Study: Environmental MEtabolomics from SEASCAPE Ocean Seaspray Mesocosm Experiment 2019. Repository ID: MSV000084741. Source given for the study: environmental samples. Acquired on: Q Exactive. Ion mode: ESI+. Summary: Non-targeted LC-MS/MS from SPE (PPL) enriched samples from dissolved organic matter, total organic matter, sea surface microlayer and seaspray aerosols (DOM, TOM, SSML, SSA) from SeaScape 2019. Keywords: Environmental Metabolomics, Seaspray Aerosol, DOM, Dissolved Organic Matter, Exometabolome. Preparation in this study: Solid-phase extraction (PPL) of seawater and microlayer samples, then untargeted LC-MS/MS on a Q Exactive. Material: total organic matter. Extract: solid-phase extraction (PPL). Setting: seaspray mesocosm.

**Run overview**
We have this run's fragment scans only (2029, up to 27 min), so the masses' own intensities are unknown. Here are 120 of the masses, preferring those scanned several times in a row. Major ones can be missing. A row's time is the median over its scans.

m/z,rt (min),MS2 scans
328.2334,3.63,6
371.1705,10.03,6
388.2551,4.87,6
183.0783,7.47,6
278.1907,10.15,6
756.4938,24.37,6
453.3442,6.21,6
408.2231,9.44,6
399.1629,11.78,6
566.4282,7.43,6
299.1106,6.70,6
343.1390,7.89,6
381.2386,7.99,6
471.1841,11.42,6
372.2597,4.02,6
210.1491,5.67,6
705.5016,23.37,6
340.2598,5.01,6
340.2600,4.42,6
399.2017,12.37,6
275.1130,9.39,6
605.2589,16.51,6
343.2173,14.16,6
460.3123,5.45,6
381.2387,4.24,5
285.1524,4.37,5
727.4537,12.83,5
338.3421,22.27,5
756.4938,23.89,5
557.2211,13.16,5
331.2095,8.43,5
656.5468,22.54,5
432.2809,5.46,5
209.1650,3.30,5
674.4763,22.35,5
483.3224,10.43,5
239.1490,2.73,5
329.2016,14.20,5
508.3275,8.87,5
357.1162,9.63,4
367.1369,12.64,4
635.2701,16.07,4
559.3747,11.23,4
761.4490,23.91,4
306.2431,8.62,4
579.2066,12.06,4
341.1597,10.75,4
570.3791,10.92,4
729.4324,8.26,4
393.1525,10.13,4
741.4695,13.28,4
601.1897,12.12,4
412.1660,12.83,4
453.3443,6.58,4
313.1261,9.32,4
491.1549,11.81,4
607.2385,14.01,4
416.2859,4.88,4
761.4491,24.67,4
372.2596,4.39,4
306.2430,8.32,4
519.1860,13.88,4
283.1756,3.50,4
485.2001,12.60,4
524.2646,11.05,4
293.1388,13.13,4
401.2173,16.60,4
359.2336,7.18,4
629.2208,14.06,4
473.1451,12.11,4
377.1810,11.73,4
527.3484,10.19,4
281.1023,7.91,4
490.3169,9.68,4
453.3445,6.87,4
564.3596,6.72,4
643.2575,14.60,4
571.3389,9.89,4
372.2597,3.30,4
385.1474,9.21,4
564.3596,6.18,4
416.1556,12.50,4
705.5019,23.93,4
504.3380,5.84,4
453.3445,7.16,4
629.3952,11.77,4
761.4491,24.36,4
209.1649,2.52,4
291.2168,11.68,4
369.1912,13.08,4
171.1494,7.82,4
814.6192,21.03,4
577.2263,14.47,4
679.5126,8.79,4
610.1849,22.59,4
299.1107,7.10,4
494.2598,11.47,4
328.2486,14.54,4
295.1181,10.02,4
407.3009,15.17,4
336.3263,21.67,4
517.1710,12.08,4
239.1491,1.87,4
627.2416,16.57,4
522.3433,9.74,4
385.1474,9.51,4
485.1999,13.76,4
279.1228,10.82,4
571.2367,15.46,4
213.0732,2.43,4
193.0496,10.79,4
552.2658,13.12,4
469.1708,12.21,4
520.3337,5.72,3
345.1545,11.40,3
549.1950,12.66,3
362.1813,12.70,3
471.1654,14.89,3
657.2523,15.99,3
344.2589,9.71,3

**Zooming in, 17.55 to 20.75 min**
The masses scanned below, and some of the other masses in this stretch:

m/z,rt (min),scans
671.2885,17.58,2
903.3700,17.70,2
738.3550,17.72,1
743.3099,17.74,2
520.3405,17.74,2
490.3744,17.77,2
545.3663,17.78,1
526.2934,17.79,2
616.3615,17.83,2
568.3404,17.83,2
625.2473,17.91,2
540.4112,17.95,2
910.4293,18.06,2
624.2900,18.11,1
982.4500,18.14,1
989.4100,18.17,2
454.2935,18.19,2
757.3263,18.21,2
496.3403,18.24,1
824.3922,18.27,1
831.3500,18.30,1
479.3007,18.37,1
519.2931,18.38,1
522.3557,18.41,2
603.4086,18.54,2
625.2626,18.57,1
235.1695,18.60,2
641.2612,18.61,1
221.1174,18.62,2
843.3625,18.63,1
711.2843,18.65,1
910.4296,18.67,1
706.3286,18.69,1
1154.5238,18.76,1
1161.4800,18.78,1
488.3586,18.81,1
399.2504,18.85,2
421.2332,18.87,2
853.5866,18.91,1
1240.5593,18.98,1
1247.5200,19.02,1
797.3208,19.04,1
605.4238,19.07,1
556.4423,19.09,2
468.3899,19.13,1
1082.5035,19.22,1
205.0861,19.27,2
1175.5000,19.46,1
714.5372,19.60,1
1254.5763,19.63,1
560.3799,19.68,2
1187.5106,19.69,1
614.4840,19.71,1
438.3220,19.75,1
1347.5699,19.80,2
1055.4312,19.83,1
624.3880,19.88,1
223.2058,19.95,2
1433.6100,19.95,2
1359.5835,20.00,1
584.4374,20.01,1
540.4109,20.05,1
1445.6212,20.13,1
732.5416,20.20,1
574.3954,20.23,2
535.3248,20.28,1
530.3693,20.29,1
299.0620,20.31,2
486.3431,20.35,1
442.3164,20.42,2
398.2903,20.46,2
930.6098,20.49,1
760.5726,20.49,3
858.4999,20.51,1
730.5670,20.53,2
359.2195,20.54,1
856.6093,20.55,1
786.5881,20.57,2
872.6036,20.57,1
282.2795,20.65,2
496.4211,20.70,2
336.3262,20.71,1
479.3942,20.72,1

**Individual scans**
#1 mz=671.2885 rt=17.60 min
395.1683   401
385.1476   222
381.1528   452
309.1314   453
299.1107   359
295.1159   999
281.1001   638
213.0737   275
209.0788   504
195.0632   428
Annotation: Ion C30H48NaO15+, likely [M+Na]+ of C30H48O15; structure open. (p = 0.97). Class: Carboxylic acids and derivatives.
Assigned peaks:
195.0632 C8H12NaO4+
209.0788 C9H14NaO4+
213.0737 C8H14NaO5+
281.1001 C12H18NaO6+
295.1159 C13H20NaO6+
299.1107 C12H20NaO7+
309.1314 C14H22NaO6+
381.1528 C17H26NaO8+
385.1476 C16H26NaO9+
395.1683 C18H28NaO8+

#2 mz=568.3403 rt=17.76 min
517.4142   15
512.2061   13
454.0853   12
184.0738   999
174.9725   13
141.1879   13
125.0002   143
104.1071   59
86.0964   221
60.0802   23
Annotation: [M+H]+ of LPC 22:6, C30H50NO7P (rule-based lipid annotation). Double-bond position and branching are not determined.
Assigned peaks:
86.0964 C5H12N+
104.1071 C5H14NO+
125.0002 C2H6O4P+
184.0738 C5H15NO4P+

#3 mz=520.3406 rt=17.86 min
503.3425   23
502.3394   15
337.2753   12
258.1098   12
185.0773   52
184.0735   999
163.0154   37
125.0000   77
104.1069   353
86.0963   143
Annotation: Level 3: LPC 18:2 | C26H50NO7P | [M+H]+.
Assigned peaks:
86.0963 C5H12N+
104.1069 C5H14NO+
125.0000 C2H6O4P+
184.0735 C5H15NO4P+

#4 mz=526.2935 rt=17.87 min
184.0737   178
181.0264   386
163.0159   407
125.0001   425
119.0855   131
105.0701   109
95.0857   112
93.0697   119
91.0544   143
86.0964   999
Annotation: The ion is C27H45NO7P+. (p = 0.96).
Assigned peaks:
86.0964 C5H12N+
91.0544 C7H7+
93.0697 C7H9+
95.0857 C7H11+
105.0701 C8H9+
119.0855 C9H11+
125.0001 C2H6O4P+
163.0159 C5H8O4P+
181.0264 C5H10O5P+
184.0737 C5H15NO4P+

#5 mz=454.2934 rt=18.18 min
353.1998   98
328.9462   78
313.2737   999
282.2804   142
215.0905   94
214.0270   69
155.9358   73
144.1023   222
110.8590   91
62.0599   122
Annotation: LPE 16:0, C21H44NO7P, [M+H]+; lysophosphatidylethanolamine by its class-specific fragments. Branching and the place of the chain on the backbone are not determined.
Assigned peaks:
62.0599 C2H8NO+
144.1023 C7H14NO2+
313.2737 C19H37O3+

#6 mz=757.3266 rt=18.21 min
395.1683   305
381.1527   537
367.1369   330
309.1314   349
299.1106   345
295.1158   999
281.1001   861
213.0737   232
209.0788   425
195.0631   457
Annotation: Ion C34H54NaO17+, likely [M+Na]+ of C34H54O17; structure open. (p = 0.92).
Assigned peaks:
195.0631 C8H12NaO4+
209.0788 C9H14NaO4+
213.0737 C8H14NaO5+
281.1001 C12H18NaO6+
295.1158 C13H20NaO6+
299.1106 C12H20NaO7+
309.1314 C14H22NaO6+
367.1369 C16H24NaO8+
381.1527 C17H26NaO8+
395.1683 C18H28NaO8+

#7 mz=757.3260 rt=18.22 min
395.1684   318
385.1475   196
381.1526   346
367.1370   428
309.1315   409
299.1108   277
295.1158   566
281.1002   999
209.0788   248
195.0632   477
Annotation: Ion C34H54NaO17+, likely [M+Na]+ of C34H54O17; structure open. (p = 0.92).
Assigned peaks:
195.0632 C8H12NaO4+
209.0788 C9H14NaO4+
281.1002 C12H18NaO6+
295.1158 C13H20NaO6+
299.1108 C12H20NaO7+
309.1315 C14H22NaO6+
367.1370 C16H24NaO8+
381.1526 C17H26NaO8+
385.1475 C16H26NaO9+
395.1684 C18H28NaO8+

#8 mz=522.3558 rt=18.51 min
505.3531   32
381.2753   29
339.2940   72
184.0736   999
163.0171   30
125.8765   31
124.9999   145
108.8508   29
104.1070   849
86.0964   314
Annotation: Fragments are those of a lysophosphatidylcholine. Mass fits LPC 18:1, C26H52NO7P, as [M+H]+. The chain is known only by its carbons and double bonds.
Assigned peaks:
86.0964 C5H12N+
104.1070 C5H14NO+
124.9999 C2H6O4P+
184.0736 C5H15NO4P+

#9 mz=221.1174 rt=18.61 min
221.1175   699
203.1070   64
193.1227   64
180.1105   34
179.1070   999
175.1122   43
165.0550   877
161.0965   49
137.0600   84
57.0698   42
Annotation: The ion is C13H17O3+. (p = 1.00).
Assigned peaks:
57.0698 C4H9+
137.0600 C8H9O2+
161.0965 C11H13O+
165.0550 C9H9O3+
175.1122 C12H15O+
179.1070 C11H15O2+
193.1227 C12H17O2+
203.1070 C13H15O2+
221.1175 C13H17O3+ precursor

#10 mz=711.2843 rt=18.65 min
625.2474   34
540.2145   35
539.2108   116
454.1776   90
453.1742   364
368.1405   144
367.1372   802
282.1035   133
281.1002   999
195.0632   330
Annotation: The ion is C32H48NaO16+. (p = 0.99).
Assigned peaks:
195.0632 C8H12NaO4+
281.1002 C12H18NaO6+
367.1372 C16H24NaO8+
453.1742 C20H30NaO10+
539.2108 C24H36NaO12+

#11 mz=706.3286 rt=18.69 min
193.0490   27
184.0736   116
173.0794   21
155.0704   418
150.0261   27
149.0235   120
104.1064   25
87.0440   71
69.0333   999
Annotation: Ion C32H52NO16+, likely [M+NH4]+ of C32H48O16; structure open. Another ion of the same compound would help confirm this. (p = 0.91).
Assigned peaks:
69.0333 C4H5O+
87.0440 C4H7O2+
149.0235 C8H5O3+
155.0704 C8H11O3+

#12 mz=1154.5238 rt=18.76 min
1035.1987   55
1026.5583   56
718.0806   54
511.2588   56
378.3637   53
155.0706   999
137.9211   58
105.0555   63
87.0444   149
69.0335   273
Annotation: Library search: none. No confident formula. Low-mass fragments fit 155.0706 C8H11O3+, 87.0444 C4H7O2+, 69.0335 C4H5O+.

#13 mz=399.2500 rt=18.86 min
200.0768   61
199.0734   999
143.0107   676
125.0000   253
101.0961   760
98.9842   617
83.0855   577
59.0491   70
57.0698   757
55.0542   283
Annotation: Tri(butoxyethyl)phosphate, C18H39O7P, [M+H]+, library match (level 2). SMILES CCCCOCCOP(=O)(OCCOCCCC)OCCOCCCC.
Assigned peaks:
55.0542 C4H7+
57.0698 C4H9+
59.0491 C3H7O+
83.0855 C6H11+
98.9842 H4O4P+
101.0961 C6H13O+
125.0000 C2H6O4P+
143.0107 C2H8O5P+
199.0734 C6H16O5P+

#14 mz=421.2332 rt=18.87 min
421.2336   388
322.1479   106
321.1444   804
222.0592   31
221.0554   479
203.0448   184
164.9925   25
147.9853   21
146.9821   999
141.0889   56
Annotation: Comes out with scan 13, and the two masses fit one molecule, C18H39O7P, as [M+H]+ there and [M+Na]+ here. So this ion is probably C18H39NaO7P+.
Chance of each structure for C18H39O7P [M+Na]+:
Tri(butoxyethyl)phosphate, CCCCOCCOP(=O)(OCCOCCCC)OCCOCCCC: 0.17
something else: 0.83
Assigned peaks:
141.0889 C6H14NaO2+
146.9821 C2H5NaO4P+
203.0448 C6H13NaO4P+
221.0554 C6H15NaO5P+
321.1444 C12H27NaO6P+
421.2336 C18H39NaO7P+ precursor

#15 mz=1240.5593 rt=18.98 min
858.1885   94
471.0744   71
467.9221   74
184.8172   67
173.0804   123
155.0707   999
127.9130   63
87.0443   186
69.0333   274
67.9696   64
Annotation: Ion C56H90NO29+, likely [M+NH4]+ of C56H86O29; structure open. Another ion of the same compound would help confirm this. (p = 0.84).
Assigned peaks:
69.0333 C4H5O+
87.0443 C4H7O2+
155.0707 C8H11O3+
173.0804 C8H13O4+

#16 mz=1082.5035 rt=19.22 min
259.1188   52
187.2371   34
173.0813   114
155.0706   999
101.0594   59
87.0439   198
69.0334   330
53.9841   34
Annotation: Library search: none. No confident formula. Low-mass fragments fit 173.0813 C8H13O4+, 155.0706 C8H11O3+, 101.0594 C5H9O2+, 87.0439 C4H7O2+, 69.0334 C4H5O+.

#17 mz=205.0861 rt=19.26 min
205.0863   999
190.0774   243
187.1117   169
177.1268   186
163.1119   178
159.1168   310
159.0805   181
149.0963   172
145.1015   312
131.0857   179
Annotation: The ion is C12H13O3+. (p = 0.99).
Assigned peaks:
131.0857 C10H11+
149.0963 C10H13O+
159.0805 C11H11O+
205.0863 C12H13O3+ precursor

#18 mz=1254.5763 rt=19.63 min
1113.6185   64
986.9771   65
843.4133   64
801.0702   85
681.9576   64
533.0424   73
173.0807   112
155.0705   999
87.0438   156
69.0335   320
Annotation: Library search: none. No confident formula. Low-mass fragments fit 173.0807 C8H13O4+, 155.0705 C8H11O3+, 87.0438 C4H7O2+, 69.0335 C4H5O+.

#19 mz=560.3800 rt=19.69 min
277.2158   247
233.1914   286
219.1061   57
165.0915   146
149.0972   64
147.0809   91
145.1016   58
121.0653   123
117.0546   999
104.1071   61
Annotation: Ion C29H54NO9+, likely [M+NH4]+ of C29H50O9; structure open. (p = 0.97).
Chance of each structure for C29H50O9 [M+NH4]+:
COC(=O)COCCOCCOCCOCCOCCOCCOc1ccc(C(C)(C)CC(C)(C)C)cc1 (in silico): 0.22
CCCCCCCCc1ccc(OCCOCCOCCOCCOCCOCCOCC(=O)OC)cc1: 0.04
something else: 0.74
Assigned peaks:
117.0546 C5H9O3+
121.0653 C8H9O+
145.1016 C11H13+
147.0809 C10H11O+
149.0972 C10H13O+
165.0915 C10H13O2+
277.2158 C18H29O2+

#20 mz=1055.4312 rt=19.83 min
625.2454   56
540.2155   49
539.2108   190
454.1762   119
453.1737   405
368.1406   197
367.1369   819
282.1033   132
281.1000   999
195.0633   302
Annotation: Ion C48H72NaO24+, likely [M+Na]+ of C48H72O24; structure open. (p = 0.74).
Chance of each structure for C48H72O24 [M+Na]+:
CC1CC(=O)OC(C)CC(=O)OC(C)CC(=O)OC(C)CC(=O)OC(C)CC(=O)OC(C)CC(=O)OC(C)CC(=O)OC(C)CC(=O)OC(C)CC(=O)OC(C)CC(=O)OC(C)CC(=O)OC(C)CC(=O)O1 (in silico): 0.19
something else: 0.81
Assigned peaks:
195.0633 C8H12NaO4+
281.1000 C12H18NaO6+
367.1369 C16H24NaO8+
453.1737 C20H30NaO10+
625.2454 C28H42NaO14+

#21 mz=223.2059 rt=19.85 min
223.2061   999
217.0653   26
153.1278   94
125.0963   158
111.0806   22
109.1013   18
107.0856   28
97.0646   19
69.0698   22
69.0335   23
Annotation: Ion C15H27O+, likely [M+H]+ of C15H26O; structure open. (p = 0.98).
Chance of each structure for C15H26O [M+H]+:
3-heptyl-5,5-dimethylcyclohex-2-en-1-one, CCCCCCCC1=CC(=O)CC(C)(C)C1: 0.43
something else: 0.57
Assigned peaks:
69.0335 C4H5O+
69.0698 C5H9+
97.0646 C6H9O+
107.0856 C8H11+
109.1013 C8H13+
111.0806 C7H11O+
125.0963 C8H13O+
153.1278 C10H17O+
223.2061 C15H27O+ precursor

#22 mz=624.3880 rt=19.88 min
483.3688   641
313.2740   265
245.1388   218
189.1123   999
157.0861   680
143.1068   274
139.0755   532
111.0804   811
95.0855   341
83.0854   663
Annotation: A weak lead: PE 25:1;O2, C30H58NO10P, [M+H]+. (p = 0.52).
Assigned peaks:
83.0854 C6H11+
95.0855 C7H11+
111.0804 C7H11O+
139.0755 C8H11O2+
143.1068 C8H15O2+
157.0861 C8H13O3+
189.1123 C9H17O4+
245.1388 C12H21O5+
313.2740 C19H37O3+
483.3688 C28H51O6+

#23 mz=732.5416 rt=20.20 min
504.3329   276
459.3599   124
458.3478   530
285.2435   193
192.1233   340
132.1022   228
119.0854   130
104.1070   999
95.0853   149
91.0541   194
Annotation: Ion C43H74NO8+, likely [M+H]+ of C43H73NO8; structure open. (p = 0.74).
Assigned peaks:
91.0541 C7H7+
95.0853 C7H11+
104.1070 C5H14NO+
119.0854 C9H11+
132.1022 C6H14NO2+
192.1233 C8H18NO4+
285.2435 C17H33O3+
458.3478 C25H48NO6+
504.3329 C29H46NO6+

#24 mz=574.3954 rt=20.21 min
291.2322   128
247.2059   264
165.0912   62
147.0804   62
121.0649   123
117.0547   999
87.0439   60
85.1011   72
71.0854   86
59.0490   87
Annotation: Tentatively CCCCCCCCCc1ccc(OCCOCCOCCOCCOCCOCCOCC(=O)OC)cc1 or a related isomer (C30H52O9, [M+NH4]+). (p = 0.53).
Chance of each structure for C30H52O9 [M+NH4]+:
CCCCCCCCCc1ccc(OCCOCCOCCOCCOCCOCCOCC(=O)OC)cc1: 0.41
CCCCCCCCCc1ccc(OCCOCCOCCOCCOCCOCCOCCC(=O)O)cc1: 0.19
something else: 0.40
Assigned peaks:
59.0490 C3H7O+
71.0854 C5H11+
85.1011 C6H13+
87.0439 C4H7O2+
117.0547 C5H9O3+
121.0649 C8H9O+
147.0804 C10H11O+
165.0912 C10H13O2+
247.2059 C17H27O+
291.2322 C19H31O2+

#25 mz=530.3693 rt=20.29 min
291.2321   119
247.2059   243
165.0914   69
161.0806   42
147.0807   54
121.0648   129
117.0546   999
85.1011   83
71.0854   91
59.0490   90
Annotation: Tentatively CCCCCCCCCc1ccc(OCCOCCOCCOCCOCCOCC(=O)OC)cc1 or a related isomer (C28H48O8, [M+NH4]+). (p = 0.51).
Chance of each structure for C28H48O8 [M+NH4]+:
CCCCCCCCCc1ccc(OCCOCCOCCOCCOCCOCC(=O)OC)cc1: 0.27
CCCCCCC(C)(C)c1ccc(OCCOCCOCCOCCOCCOCC(=O)OC)cc1 (in silico): 0.09
something else: 0.64
Assigned peaks:
59.0490 C3H7O+
71.0854 C5H11+
85.1011 C6H13+
117.0546 C5H9O3+
121.0648 C8H9O+
147.0807 C10H11O+
161.0806 C7H13O4+
165.0914 C10H13O2+
247.2059 C17H27O+
291.2321 C19H31O2+

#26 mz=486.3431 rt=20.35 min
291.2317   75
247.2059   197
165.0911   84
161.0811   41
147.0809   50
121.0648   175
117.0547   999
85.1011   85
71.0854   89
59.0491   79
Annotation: Tentatively CCCCCCCCCc1ccc(OCCOCCOCCOCCOCC(=O)OC)cc1 or a related isomer (C26H44O7, [M+NH4]+). (p = 0.52).
Chance of each structure for C26H44O7 [M+NH4]+:
CCCCCCCCCc1ccc(OCCOCCOCCOCCOCC(=O)OC)cc1: 0.27
something else: 0.73
Assigned peaks:
59.0491 C3H7O+
71.0854 C5H11+
85.1011 C6H13+
117.0547 C5H9O3+
121.0648 C8H9O+
147.0809 C10H11O+
161.0811 C7H13O4+
165.0911 C10H13O2+
247.2059 C17H27O+
291.2317 C19H31O2+

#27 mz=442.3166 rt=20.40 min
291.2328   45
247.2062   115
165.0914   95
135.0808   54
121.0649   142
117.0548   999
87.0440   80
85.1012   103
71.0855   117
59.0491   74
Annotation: Tentatively CCCCCCCCCc1ccc(OCCOCCOCCOCC(=O)OC)cc1 or a related isomer (C24H40O6, [M+NH4]+). (p = 0.52).
Chance of each structure for C24H40O6 [M+NH4]+:
CCCCCCCCCc1ccc(OCCOCCOCCOCC(=O)OC)cc1: 0.43
CCCCCCC(C)(C)c1ccc(OCCOCCOCCOCC(=O)OC)cc1 (in silico): 0.04
something else: 0.53
Assigned peaks:
59.0491 C3H7O+
71.0855 C5H11+
85.1012 C6H13+
87.0440 C4H7O2+
117.0548 C5H9O3+
121.0649 C8H9O+
135.0808 C9H11O+
165.0914 C10H13O2+
247.2062 C17H27O+
291.2328 C19H31O2+

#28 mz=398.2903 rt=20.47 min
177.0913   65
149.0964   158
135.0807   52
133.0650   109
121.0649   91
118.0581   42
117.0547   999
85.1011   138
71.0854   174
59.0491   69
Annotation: Tentatively methyl 2-[2-[2-(4-nonylphenoxy)ethoxy]ethoxy]acetate, CCCCCCCCCc1ccc(OCCOCCOCC(=O)OC)cc1 or a related isomer (C22H36O5, [M+NH4]+). (p = 0.50).
Assigned peaks:
59.0491 C3H7O+
71.0854 C5H11+
85.1011 C6H13+
117.0547 C5H9O3+
121.0649 C8H9O+
133.0650 C9H9O+
135.0807 C9H11O+
149.0964 C10H13O+
177.0913 C11H13O2+

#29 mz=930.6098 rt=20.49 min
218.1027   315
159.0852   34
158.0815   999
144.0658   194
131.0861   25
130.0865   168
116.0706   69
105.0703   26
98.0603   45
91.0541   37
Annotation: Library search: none. No confident formula. Low-mass fragments fit 158.0815 C7H12NO3+, 144.0658 C6H10NO3+, 130.0865 C6H12NO2+, 116.0706 C5H10NO2+.

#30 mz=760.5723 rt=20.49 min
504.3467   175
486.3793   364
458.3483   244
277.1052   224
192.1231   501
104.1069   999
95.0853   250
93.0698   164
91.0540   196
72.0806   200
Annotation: Ion C45H78NO8+, likely [M+H]+ of C45H77NO8; structure open. (p = 0.72). Class: Glycerolipids.
Assigned peaks:
72.0806 C4H10N+
91.0540 C7H7+
93.0698 C7H9+
95.0853 C7H11+
104.1069 C5H14NO+
192.1231 C8H18NO4+
458.3483 C25H48NO6+
486.3793 C27H52NO6+

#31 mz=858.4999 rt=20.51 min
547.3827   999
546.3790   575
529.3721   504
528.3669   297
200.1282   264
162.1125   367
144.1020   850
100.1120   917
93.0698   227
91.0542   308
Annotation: The ion is C47H72NO13+. This scan alone may not settle the call. (p = 0.96).
Assigned peaks:
91.0542 C7H7+
93.0698 C7H9+
162.1125 C7H16NO3+
200.1282 C10H18NO3+
528.3669 C29H52O8+•
546.3790 C32H52NO6+

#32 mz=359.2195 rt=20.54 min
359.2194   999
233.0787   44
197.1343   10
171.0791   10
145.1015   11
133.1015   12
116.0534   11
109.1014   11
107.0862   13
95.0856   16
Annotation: Ion C20H32NaO4+, likely [M+Na]+ of C20H32O4; structure open. (p = 0.82).
Assigned peaks:
95.0856 C7H11+
107.0862 C8H11+
109.1014 C8H13+
133.1015 C10H13+
145.1015 C11H13+
171.0791 C10H12NaO+
233.0787 C11H14NaO4+
359.2194 C20H32NaO4+ precursor

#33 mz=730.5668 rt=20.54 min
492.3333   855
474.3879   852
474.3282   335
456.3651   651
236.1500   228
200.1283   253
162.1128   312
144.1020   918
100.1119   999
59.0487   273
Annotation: Tentative composition C37H80NO12+. This scan alone may not settle the call.

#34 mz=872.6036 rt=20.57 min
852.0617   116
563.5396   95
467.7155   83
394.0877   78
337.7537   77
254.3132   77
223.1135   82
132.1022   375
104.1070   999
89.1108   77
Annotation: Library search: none. No confident formula. Low-mass fragments fit 132.1022 C6H14NO2+, 104.1070 C5H14NO+. Possible markers: 104.1070 (choline).

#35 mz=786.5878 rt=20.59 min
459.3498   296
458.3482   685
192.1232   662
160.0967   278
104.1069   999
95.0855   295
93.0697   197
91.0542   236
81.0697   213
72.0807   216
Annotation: Tentative composition C47H80NO8+.
Assigned peaks:
72.0807 C4H10N+
81.0697 C6H9+
91.0542 C7H7+
93.0697 C7H9+
95.0855 C7H11+
104.1069 C5H14NO+
160.0967 C7H14NO3+
192.1232 C8H18NO4+
458.3482 C25H48NO6+

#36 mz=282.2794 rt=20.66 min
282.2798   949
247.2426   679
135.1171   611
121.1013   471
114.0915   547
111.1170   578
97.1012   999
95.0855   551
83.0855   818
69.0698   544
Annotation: A weak lead: FA 18:1 amide, C18H35NO, [M+H]+. (p = 0.52).
Assigned peaks:
69.0698 C5H9+
83.0855 C6H11+
95.0855 C7H11+
97.1012 C7H13+
111.1170 C8H15+
114.0915 C6H12NO+
121.1013 C9H13+
135.1171 C10H15+
247.2426 C18H31+
282.2798 C18H36NO+ precursor

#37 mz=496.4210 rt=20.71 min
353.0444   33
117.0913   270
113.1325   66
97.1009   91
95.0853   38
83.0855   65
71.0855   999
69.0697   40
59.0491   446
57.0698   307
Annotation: Ion C26H58NO7+, likely [M+NH4]+ of C26H54O7; structure open. (p = 0.94).
Chance of each structure for C26H54O7 [M+NH4]+:
CCCCCCCCOCC(C)OCC(C)OCC(C)OCC(C)OCC(C)OCC(C)O (in silico): 0.14
CCCCC(CC)COCC(C)OCC(C)OCC(C)OCC(C)OCC(C)OCC(C)O (in silico): 0.06
CCCCCCCCOC(C)COC(C)COC(C)COC(C)COC(C)COC(C)CO: 0.04
something else: 0.76
Assigned peaks:
57.0698 C4H9+
59.0491 C3H7O+
69.0697 C5H9+
71.0855 C5H11+
83.0855 C6H11+
97.1009 C7H13+
113.1325 C8H17+
117.0913 C6H13O2+

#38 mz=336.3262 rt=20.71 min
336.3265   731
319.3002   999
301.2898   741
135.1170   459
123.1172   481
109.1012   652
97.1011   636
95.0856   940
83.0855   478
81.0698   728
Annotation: A weak lead: FA 22:2 amide, C22H41NO, [M+H]+. (p = 0.82).
Assigned peaks:
81.0698 C6H9+
83.0855 C6H11+
95.0856 C7H11+
97.1011 C7H13+
109.1012 C8H13+
123.1172 C9H15+
135.1170 C10H15+
301.2898 C22H37+
319.3002 C22H39O+
336.3265 C22H42NO+ precursor

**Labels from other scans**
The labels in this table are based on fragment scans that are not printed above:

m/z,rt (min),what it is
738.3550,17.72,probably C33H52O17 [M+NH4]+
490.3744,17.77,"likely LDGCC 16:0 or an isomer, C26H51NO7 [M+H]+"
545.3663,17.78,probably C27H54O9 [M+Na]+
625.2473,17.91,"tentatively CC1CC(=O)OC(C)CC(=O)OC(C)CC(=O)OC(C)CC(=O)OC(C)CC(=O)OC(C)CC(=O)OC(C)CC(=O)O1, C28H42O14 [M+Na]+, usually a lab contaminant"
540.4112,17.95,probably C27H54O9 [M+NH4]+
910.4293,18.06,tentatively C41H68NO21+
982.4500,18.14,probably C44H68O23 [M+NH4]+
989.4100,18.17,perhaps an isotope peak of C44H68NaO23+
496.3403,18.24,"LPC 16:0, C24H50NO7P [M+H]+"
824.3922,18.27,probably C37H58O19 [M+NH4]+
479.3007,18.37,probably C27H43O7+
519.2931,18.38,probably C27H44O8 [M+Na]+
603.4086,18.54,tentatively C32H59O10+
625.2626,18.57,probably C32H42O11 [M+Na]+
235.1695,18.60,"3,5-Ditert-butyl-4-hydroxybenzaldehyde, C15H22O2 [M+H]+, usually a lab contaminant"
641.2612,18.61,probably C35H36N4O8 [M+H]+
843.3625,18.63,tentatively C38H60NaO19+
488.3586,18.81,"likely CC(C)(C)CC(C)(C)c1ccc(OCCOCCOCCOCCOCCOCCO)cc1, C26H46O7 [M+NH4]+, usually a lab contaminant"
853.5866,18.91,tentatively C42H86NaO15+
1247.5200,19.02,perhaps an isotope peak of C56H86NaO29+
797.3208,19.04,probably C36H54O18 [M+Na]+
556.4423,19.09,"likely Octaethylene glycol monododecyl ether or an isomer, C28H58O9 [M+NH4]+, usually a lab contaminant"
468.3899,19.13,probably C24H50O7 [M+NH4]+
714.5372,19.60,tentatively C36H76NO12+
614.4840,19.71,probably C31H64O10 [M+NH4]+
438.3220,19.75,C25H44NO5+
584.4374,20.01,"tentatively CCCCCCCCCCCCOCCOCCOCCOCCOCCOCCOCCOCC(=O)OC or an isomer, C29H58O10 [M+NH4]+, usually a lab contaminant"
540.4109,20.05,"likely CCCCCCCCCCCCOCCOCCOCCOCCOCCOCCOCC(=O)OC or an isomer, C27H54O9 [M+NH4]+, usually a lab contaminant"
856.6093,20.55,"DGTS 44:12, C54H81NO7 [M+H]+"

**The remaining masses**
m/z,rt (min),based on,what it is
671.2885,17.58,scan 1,probably C30H48O15 [M+Na]+
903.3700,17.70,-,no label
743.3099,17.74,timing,probably [M+Na]+ of the molecule that gives 738.3550 (C33H52O17)
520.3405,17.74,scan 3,"LPC 18:2, C26H50NO7P [M+H]+"
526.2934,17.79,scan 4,C27H45NO7P+
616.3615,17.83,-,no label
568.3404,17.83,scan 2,"LPC 22:6, C30H50NO7P [M+H]+"
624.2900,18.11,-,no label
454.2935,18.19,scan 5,"LPE 16:0, C21H44NO7P [M+H]+"
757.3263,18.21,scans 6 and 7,probably C34H54O17 [M+Na]+
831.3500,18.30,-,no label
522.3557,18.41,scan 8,"LPC 18:1, C26H52NO7P [M+H]+"
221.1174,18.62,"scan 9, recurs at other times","C13H17O3+ (perhaps background, or a peak's tail)"
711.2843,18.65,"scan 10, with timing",probably [M+Na]+ of the molecule that gives 706.3286 (C32H48O16)
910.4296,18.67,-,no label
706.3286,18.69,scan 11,probably C32H48O16 [M+NH4]+
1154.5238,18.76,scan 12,no label
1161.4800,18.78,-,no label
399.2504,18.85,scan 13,"putatively Tri(butoxyethyl)phosphate, C18H39O7P [M+H]+, usually a lab contaminant"
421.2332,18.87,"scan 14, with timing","probably [M+Na]+ of the molecule that gives 399.2504 (putatively Tri(butoxyethyl)phosphate), usually a lab contaminant"
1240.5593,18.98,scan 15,probably C56H86O29 [M+NH4]+
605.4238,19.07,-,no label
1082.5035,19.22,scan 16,no label
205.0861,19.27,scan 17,C12H13O3+
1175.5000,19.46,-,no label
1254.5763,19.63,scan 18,no label
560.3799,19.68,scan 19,probably C29H50O9 [M+NH4]+
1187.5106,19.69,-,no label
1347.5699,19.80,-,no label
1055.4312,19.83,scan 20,probably C48H72O24 [M+Na]+
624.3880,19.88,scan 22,"tentatively PE 25:1;O2, C30H58NO10P [M+H]+"
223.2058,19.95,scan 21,probably C15H26O [M+H]+
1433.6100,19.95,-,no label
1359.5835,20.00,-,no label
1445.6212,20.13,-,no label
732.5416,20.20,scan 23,probably C43H73NO8 [M+H]+
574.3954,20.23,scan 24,"tentatively CCCCCCCCCc1ccc(OCCOCCOCCOCCOCCOCCOCC(=O)OC)cc1 or an isomer, C30H52O9 [M+NH4]+, usually a lab contaminant"
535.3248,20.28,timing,"probably [M+Na]+ of the molecule that gives 530.3693 (tentatively CCCCCCCCCc1ccc(OCCOCCOCCOCCOCCOCC(=O)OC)cc1 or an isomer), usually a lab contaminant"
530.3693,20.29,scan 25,"tentatively CCCCCCCCCc1ccc(OCCOCCOCCOCCOCCOCC(=O)OC)cc1 or an isomer, C28H48O8 [M+NH4]+, usually a lab contaminant"
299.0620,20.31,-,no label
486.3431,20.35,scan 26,"tentatively CCCCCCCCCc1ccc(OCCOCCOCCOCCOCC(=O)OC)cc1 or an isomer, C26H44O7 [M+NH4]+, usually a lab contaminant"
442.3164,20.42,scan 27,"tentatively CCCCCCCCCc1ccc(OCCOCCOCCOCC(=O)OC)cc1 or an isomer, C24H40O6 [M+NH4]+, usually a lab contaminant"
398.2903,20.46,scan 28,"tentatively methyl 2-[2-[2-(4-nonylphenoxy)ethoxy]ethoxy]acetate or an isomer, C22H36O5 [M+NH4]+, usually a lab contaminant"
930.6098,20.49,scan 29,no label
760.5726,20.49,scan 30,probably C45H77NO8 [M+H]+
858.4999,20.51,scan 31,probably C47H72NO13+
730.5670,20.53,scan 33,tentatively C37H80NO12+
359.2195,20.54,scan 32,probably C20H32O4 [M+Na]+
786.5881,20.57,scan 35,tentatively C47H80NO8+
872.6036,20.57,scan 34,no label
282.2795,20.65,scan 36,"tentatively FA 18:1 amide, C18H35NO [M+H]+, usually a lab contaminant"
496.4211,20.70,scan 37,probably C26H54O7 [M+NH4]+
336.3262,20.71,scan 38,"tentatively FA 22:2 amide, C22H41NO [M+H]+, usually a lab contaminant"
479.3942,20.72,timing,probably [M+H]+ of the molecule that gives 496.4211 (C26H54O7)

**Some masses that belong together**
- At 17.72 min, 2 masses probably come from one molecule, C33H52O17: 738.3550 [M+NH4]+ and 743.3099 [M+Na]+.
- At 18.69 min, 2 masses probably come from one molecule, C32H48O16: 706.3286 [M+NH4]+ and 711.2843 [M+Na]+.
- At 18.85 min, 2 masses probably come from one molecule, putatively Tri(butoxyethyl)phosphate (C18H39O7P), usually a lab contaminant: 399.2504 [M+H]+ and 421.2332 [M+Na]+.
- At 20.29 min, 2 masses probably come from one molecule, tentatively CCCCCCCCCc1ccc(OCCOCCOCCOCCOCCOCC(=O)OC)cc1 or an isomer (C28H48O8), usually a lab contaminant: 530.3693 [M+NH4]+ and 535.3248 [M+Na]+.
- At 20.70 min, 2 masses probably come from one molecule, C26H54O7: 496.4211 [M+NH4]+ and 479.3942 [M+H]+.